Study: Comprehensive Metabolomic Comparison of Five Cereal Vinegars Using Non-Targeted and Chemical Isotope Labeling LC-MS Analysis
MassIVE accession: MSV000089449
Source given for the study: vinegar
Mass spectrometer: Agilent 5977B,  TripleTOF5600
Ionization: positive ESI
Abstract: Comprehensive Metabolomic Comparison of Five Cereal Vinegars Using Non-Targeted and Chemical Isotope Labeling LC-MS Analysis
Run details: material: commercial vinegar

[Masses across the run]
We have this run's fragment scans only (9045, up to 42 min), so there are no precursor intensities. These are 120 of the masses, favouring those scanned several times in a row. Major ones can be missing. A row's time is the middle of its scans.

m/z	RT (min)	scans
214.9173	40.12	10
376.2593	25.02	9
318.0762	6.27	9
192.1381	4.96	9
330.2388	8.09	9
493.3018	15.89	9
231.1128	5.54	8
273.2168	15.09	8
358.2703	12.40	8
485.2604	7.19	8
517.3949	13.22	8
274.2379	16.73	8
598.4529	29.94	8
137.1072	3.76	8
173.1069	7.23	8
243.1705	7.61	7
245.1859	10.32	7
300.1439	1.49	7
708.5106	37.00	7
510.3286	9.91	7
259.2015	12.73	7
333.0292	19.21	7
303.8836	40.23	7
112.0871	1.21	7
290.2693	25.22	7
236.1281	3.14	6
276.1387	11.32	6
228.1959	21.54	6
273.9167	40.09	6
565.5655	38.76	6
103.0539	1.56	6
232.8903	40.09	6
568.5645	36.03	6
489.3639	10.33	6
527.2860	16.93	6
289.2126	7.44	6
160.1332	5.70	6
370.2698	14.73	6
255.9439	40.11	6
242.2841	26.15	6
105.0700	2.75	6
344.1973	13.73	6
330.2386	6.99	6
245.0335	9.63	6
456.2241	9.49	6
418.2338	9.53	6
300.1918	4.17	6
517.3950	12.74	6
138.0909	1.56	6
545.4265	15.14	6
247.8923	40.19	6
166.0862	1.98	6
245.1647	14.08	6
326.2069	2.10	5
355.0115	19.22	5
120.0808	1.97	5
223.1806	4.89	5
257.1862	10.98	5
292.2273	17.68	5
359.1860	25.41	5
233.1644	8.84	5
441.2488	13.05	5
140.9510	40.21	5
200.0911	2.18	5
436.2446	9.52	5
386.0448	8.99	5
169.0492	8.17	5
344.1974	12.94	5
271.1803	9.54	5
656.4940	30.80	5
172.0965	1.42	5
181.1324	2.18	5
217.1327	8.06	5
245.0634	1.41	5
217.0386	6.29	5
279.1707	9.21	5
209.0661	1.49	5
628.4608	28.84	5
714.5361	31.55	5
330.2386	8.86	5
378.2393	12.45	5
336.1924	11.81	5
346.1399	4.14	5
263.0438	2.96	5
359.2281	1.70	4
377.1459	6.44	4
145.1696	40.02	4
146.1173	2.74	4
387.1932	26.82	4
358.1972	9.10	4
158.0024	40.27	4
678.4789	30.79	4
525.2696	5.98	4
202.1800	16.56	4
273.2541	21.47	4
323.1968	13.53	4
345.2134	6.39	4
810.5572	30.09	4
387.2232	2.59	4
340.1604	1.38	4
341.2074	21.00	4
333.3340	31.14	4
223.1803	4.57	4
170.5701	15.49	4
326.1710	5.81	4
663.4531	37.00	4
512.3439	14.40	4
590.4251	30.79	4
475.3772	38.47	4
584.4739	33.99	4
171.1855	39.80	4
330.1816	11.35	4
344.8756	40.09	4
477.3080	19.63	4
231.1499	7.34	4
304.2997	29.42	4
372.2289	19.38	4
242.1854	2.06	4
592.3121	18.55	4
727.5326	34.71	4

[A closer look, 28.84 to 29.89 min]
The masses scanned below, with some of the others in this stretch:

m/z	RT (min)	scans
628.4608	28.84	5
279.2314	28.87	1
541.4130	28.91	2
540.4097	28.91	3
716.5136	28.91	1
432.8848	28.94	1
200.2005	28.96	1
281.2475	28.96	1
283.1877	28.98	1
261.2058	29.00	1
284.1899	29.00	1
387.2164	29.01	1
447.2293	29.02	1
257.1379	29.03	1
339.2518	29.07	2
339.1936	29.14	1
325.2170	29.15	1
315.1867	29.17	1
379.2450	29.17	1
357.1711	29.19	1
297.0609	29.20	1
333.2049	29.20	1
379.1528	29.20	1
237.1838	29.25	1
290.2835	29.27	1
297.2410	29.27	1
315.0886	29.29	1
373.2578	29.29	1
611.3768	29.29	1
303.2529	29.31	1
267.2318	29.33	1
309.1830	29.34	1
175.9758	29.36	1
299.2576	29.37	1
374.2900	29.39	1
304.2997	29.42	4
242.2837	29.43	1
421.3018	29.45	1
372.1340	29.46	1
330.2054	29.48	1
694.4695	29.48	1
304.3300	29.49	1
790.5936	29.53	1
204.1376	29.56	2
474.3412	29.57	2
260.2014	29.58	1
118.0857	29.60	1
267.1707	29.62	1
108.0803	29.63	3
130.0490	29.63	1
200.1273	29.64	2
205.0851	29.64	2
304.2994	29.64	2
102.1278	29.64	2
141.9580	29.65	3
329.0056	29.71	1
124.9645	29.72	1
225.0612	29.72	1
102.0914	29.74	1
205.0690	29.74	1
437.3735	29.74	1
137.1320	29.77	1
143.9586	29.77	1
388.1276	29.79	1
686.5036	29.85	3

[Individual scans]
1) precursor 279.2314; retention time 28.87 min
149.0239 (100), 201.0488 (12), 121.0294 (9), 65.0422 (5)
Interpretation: Tentative composition C18H31O2+. Possibly formed in the source. Some main peaks are unassigned, so the spectrum may be mixed.

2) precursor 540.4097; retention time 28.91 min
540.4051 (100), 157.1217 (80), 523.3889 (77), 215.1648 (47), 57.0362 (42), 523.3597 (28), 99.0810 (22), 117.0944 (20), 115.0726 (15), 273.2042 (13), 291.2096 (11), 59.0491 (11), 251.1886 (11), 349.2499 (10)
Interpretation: Small ions: 59.0491 C3H7O+.

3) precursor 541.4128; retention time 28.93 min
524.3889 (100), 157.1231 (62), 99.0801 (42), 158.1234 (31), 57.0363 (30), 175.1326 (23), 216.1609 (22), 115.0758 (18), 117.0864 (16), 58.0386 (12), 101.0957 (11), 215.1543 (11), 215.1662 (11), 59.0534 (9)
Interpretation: Neutral losses: NH3 to 524.3889. Small ions: 157.1231 C9H17O2+. Ranked ion formulas (unconfirmed): C32H53N4O3+ 0.15; C29H57N4O3S+ 0.12.

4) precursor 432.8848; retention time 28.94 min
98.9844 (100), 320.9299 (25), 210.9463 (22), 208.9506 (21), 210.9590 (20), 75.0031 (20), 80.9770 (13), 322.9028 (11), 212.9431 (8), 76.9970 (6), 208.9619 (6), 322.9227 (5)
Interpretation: Likely inorganic or metal-containing ion. Estimated probability 0.80.

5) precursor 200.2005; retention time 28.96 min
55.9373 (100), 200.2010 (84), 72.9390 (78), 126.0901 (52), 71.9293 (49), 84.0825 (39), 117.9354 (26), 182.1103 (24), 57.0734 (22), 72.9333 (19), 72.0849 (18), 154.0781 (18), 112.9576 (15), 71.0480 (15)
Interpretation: Tentative composition C12H26NO+. Some main peaks are unassigned, so the spectrum may be mixed.

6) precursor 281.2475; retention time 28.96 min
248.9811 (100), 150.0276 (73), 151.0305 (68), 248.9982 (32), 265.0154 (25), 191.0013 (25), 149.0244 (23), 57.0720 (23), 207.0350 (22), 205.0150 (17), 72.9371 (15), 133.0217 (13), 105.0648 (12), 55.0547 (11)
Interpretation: Small ions: 55.0547 C4H7+.

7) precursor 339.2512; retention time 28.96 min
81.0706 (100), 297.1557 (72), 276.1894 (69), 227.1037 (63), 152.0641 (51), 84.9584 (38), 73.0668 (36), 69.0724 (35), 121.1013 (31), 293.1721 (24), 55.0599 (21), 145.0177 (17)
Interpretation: Small ions: 121.1013 C9H13+, 81.0706 C6H9+.

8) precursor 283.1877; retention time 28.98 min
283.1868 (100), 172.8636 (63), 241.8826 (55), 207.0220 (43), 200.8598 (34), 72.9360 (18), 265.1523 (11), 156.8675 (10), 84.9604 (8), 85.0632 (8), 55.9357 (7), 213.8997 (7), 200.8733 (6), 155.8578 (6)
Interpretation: Tentative composition C14H28NaO4+. Another ion of the same compound would help confirm this. Some main peaks are unassigned, so the spectrum may be mixed.

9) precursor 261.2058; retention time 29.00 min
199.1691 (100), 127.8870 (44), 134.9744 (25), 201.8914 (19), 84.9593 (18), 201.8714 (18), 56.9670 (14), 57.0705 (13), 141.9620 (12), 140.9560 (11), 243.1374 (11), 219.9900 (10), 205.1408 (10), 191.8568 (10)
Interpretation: C14H29O4+; most likely C14H28O4 as [M+H]+. No structure assigned. Some main peaks are unassigned, so the spectrum may be mixed.

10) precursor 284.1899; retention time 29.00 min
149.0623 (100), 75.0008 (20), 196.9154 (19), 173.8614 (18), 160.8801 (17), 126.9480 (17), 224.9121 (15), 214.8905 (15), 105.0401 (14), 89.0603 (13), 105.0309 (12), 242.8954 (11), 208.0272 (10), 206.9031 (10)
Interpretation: No confident match or formula.

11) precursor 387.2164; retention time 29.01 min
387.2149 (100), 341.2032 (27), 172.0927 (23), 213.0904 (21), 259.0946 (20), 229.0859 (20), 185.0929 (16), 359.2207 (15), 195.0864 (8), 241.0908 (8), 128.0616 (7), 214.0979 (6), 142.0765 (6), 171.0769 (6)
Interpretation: Tentative composition C23H31O5+.

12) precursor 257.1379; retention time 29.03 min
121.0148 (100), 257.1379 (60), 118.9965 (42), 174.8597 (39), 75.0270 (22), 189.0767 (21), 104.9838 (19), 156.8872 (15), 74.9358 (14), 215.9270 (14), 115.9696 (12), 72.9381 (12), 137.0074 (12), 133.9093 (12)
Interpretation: Tentative composition C13H21O5+. The call may need more than this one scan. Some main peaks are unassigned, so the spectrum may be mixed.

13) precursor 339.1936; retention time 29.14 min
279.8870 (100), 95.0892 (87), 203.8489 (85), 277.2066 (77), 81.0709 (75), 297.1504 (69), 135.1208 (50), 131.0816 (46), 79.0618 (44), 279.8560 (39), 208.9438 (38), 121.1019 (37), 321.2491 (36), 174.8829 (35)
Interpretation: Small ions: 131.0816 C5H11N2O2+, 121.1019 C9H13+, 81.0709 C6H9+.

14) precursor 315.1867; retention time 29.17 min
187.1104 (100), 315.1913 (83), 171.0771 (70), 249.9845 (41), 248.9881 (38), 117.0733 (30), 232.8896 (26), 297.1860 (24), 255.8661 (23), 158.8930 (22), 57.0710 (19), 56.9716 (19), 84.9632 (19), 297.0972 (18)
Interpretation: Small ions: 57.0710 C4H9+.

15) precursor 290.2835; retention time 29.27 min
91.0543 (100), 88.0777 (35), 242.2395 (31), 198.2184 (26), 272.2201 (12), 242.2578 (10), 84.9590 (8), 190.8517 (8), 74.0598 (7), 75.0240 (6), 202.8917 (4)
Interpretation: Small ions: 91.0543 C7H7+, 74.0598 C3H8NO+.

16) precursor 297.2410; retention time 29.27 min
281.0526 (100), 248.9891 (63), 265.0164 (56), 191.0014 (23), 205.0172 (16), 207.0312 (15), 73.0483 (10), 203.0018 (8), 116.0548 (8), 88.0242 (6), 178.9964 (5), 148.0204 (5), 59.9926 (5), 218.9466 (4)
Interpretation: Likely siloxane background ion. Estimated probability 0.95.

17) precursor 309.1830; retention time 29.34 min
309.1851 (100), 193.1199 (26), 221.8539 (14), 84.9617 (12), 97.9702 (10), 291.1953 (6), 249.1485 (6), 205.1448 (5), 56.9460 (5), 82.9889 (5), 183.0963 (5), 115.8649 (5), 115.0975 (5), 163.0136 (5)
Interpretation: Small ions: 115.0975 C4H11N4+.

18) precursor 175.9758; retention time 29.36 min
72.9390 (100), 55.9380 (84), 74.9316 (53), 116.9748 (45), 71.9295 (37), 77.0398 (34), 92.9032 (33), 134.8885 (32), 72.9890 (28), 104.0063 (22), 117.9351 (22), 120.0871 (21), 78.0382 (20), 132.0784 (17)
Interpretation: No confident match or formula.

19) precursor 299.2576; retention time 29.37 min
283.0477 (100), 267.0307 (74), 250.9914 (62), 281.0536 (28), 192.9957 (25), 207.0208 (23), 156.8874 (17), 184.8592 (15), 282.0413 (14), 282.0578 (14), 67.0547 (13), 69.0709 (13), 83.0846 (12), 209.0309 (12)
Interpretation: C18H35O3+; most likely C18H34O3 as [M+H]+. No structure assigned. Some main peaks are unassigned, so the spectrum may be mixed.

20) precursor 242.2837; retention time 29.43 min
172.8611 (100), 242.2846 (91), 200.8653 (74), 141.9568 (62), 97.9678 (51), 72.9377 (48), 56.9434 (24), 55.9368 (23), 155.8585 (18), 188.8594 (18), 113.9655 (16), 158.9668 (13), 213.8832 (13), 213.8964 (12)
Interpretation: Tentative composition C16H36N+. Some main peaks are unassigned, so the spectrum may be mixed.

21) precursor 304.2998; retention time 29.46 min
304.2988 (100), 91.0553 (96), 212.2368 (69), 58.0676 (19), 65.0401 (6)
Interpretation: [M]+ of C21H38N: Benzododecinium, CCCCCCCCCCCC[N+](C)(C)Cc1ccccc1, or an isomer much like it. Estimated probability 0.95. Likely class: Benzene and substituted derivatives.
Chance of each structure for C21H38N [M]+: 48% Benzododecinium, CCCCCCCCCCCC[N+](C)(C)Cc1ccccc1 | 52% none of these
Annotated peaks: 91.0553 C7H7+ | 212.2368 C14H30N+ (C7H8 lost) | 304.2988 precursor

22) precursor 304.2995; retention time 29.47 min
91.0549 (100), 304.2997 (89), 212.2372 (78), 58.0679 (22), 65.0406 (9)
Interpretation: [M]+ of C21H38N: Benzododecinium, CCCCCCCCCCCC[N+](C)(C)Cc1ccccc1, or an isomer much like it. Estimated probability 0.95. Likely class: Benzene and substituted derivatives.
Chance of each structure for C21H38N [M]+: 48% Benzododecinium, CCCCCCCCCCCC[N+](C)(C)Cc1ccccc1 | 52% none of these
Annotated peaks: 91.0549 C7H7+ | 212.2372 C14H30N+ (C7H8 lost) | 304.2997 precursor

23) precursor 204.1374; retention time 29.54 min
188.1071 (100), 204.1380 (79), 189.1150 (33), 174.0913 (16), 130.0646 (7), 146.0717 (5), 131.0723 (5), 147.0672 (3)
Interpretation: The ion is C13H18NO+. Estimated probability 0.99.
Annotated peaks: 130.0646 C9H8N+ (C4H10O lost) | 174.0913 C11H12NO+ (C2H6 lost) | 188.1071 C12H14NO+ (CH4 lost) | 189.1150 C12H15NO+• | 204.1380 precursor

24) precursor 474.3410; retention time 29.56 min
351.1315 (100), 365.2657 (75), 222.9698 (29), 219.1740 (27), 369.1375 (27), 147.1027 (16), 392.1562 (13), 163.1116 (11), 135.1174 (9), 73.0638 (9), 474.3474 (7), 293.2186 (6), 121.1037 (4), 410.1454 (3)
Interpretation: Small ions: 147.1027 C7H15O3+, 135.1174 C10H15+.

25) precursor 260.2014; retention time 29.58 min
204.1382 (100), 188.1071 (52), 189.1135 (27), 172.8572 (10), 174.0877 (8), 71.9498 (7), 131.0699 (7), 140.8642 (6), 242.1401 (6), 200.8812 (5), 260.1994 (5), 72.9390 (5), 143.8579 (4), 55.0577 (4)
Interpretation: Neutral losses: C4H8 to 204.1382. Ranked ion formulas (unconfirmed): C17H26NO+ 0.63. If C17H26NO+: fragments: 204.1382 C13H18NO+, 188.1071 C12H14NO+.

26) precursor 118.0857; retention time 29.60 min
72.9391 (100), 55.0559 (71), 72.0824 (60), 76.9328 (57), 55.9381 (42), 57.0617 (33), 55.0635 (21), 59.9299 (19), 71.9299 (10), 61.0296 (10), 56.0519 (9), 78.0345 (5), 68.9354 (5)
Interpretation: The ion is C5H12NO2+. Some main peaks are unassigned, so the spectrum may be mixed.

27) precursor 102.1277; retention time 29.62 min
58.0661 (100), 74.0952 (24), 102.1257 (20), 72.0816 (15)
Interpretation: C6H16N+; most likely C6H15N as [M+H]+. No structure assigned. Estimated probability 0.89. Likely class: Organonitrogen compounds.
Chance of each structure for C6H15N [M+H]+: 44% Triethylamine, CCN(CC)CC | 56% none of these
Annotated peaks: 58.0661 C3H8N+ (C3H8 lost) | 72.0816 C4H10N+ (C2H6 lost)

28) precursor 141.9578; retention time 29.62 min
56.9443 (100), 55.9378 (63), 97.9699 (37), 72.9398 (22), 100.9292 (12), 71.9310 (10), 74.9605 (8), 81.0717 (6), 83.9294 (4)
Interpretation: Likely inorganic or metal-containing ion. Estimated probability 0.80.

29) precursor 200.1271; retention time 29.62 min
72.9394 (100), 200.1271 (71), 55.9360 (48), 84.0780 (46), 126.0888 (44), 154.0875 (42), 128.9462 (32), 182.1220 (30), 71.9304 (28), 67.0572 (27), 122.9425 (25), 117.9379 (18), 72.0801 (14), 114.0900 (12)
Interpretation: C10H18NO3+; most likely C10H17NO3 as [M+H]+. No structure assigned. Some main peaks are unassigned, so the spectrum may be mixed.

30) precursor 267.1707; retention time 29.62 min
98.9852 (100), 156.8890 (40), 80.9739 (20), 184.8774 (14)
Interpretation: C12H28O4P+; most likely C12H27O4P as [M+H]+. No structure assigned. Estimated probability 0.74. Likely class: Organic phosphoric acids and derivatives.
Chance of each structure for C12H27O4P [M+H]+: 20% Triisobutyl phosphate, CC(C)COP(=O)(OCC(C)C)OCC(C)C | 5% Tributyl phosphate, CCCCOP(=O)(OCCCC)OCCCC | 75% none of these
Annotated peaks: 80.9739 H2O3P+ (C12H26O lost) | 98.9852 H4O4P+ (C12H24 lost)

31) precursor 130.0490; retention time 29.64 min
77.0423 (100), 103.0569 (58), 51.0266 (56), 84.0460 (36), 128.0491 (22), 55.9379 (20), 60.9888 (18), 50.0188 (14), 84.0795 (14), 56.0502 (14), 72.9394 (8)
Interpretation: The ion is C5H8NO3+.

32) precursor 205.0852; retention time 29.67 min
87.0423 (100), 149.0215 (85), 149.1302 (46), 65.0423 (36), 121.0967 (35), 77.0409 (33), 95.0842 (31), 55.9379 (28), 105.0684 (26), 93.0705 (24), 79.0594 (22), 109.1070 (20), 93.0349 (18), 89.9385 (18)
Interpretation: The ion is C12H13O3+. A better scan would help confirm this. Some main peaks are unassigned, so the spectrum may be mixed.

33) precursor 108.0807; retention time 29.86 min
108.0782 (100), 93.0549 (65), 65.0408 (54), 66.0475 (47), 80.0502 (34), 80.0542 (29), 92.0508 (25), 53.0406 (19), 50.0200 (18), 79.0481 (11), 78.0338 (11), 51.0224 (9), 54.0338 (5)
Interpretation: Neutral losses: C2H4 to 80.0502. Small ions: 92.0508 C6H6N+, 80.0502 C5H6N+, 78.0338 C5H4N+, 54.0338 C3H4N+, 51.0224 C4H3+.

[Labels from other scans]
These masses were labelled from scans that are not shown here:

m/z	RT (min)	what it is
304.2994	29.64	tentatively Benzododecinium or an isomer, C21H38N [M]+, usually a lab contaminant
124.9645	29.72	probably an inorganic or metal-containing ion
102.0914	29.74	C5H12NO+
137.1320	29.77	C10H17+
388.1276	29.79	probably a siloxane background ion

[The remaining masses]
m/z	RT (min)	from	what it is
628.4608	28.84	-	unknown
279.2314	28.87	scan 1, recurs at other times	tentatively C18H31O2+ (the spectrum may be mixed) (perhaps background, or a peak's tail)
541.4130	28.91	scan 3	unknown
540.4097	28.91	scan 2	unknown
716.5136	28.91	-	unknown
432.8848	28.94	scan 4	probably an inorganic or metal-containing ion
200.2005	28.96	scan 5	tentatively C12H26NO+ (the spectrum may be mixed)
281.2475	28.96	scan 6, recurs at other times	unknown (perhaps background, or a peak's tail)
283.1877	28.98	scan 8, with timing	probably [M+Na]+ of the molecule that gives 261.2058 (C14H28O4)
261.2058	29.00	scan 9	probably C14H28O4 [M+H]+ (the spectrum may be mixed)
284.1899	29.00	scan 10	unknown
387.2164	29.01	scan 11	tentatively C23H31O5+
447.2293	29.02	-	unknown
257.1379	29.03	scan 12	tentatively C13H21O5+ (the spectrum may be mixed)
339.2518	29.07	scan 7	unknown
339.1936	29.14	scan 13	unknown
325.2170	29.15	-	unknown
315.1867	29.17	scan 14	unknown
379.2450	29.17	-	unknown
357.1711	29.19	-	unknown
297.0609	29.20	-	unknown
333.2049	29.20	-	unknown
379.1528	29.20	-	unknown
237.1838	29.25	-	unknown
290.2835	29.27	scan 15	unknown
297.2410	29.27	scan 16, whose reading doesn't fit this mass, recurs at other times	unknown (perhaps background, or a peak's tail)
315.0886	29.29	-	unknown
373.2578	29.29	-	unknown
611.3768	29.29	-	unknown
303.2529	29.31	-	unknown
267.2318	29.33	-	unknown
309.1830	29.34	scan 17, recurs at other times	unknown (perhaps background, or a peak's tail)
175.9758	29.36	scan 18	unknown
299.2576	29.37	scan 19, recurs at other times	probably C18H34O3 [M+H]+ (the spectrum may be mixed) (perhaps background, or a peak's tail)
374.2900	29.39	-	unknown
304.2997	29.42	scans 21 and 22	Benzododecinium or an isomer, C21H38N [M]+, usually a lab contaminant
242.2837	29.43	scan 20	tentatively C16H36N+ (the spectrum may be mixed)
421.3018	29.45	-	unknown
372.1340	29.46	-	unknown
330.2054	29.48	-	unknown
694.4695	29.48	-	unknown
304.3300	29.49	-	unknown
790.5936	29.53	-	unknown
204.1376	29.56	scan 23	C13H18NO+
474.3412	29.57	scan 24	unknown
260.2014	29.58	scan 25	unknown
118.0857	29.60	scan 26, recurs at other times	probably C5H12NO2+ (the spectrum may be mixed) (perhaps background, or a peak's tail)
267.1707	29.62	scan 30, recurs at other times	probably C12H27O4P [M+H]+ (perhaps background, or a peak's tail)
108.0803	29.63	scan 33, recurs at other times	unknown (perhaps background, or a peak's tail)
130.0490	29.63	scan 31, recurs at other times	probably C5H8NO3+ (perhaps background, or a peak's tail)
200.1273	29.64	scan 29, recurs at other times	probably C10H17NO3 [M+H]+ (the spectrum may be mixed) (perhaps background, or a peak's tail)
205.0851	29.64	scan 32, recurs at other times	probably C12H13O3+ (the spectrum may be mixed) (perhaps background, or a peak's tail)
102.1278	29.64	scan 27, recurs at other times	probably C6H15N [M+H]+ (perhaps background, or a peak's tail)
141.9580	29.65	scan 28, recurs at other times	probably an inorganic or metal-containing ion (perhaps background, or a peak's tail)
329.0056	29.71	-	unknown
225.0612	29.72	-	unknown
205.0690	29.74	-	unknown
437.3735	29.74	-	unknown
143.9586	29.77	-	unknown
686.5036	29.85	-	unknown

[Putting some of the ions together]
- At 29.00 min, 2 masses probably come from one molecule, C14H28O4: 261.2058 [M+H]+ and 283.1877 [M+Na]+.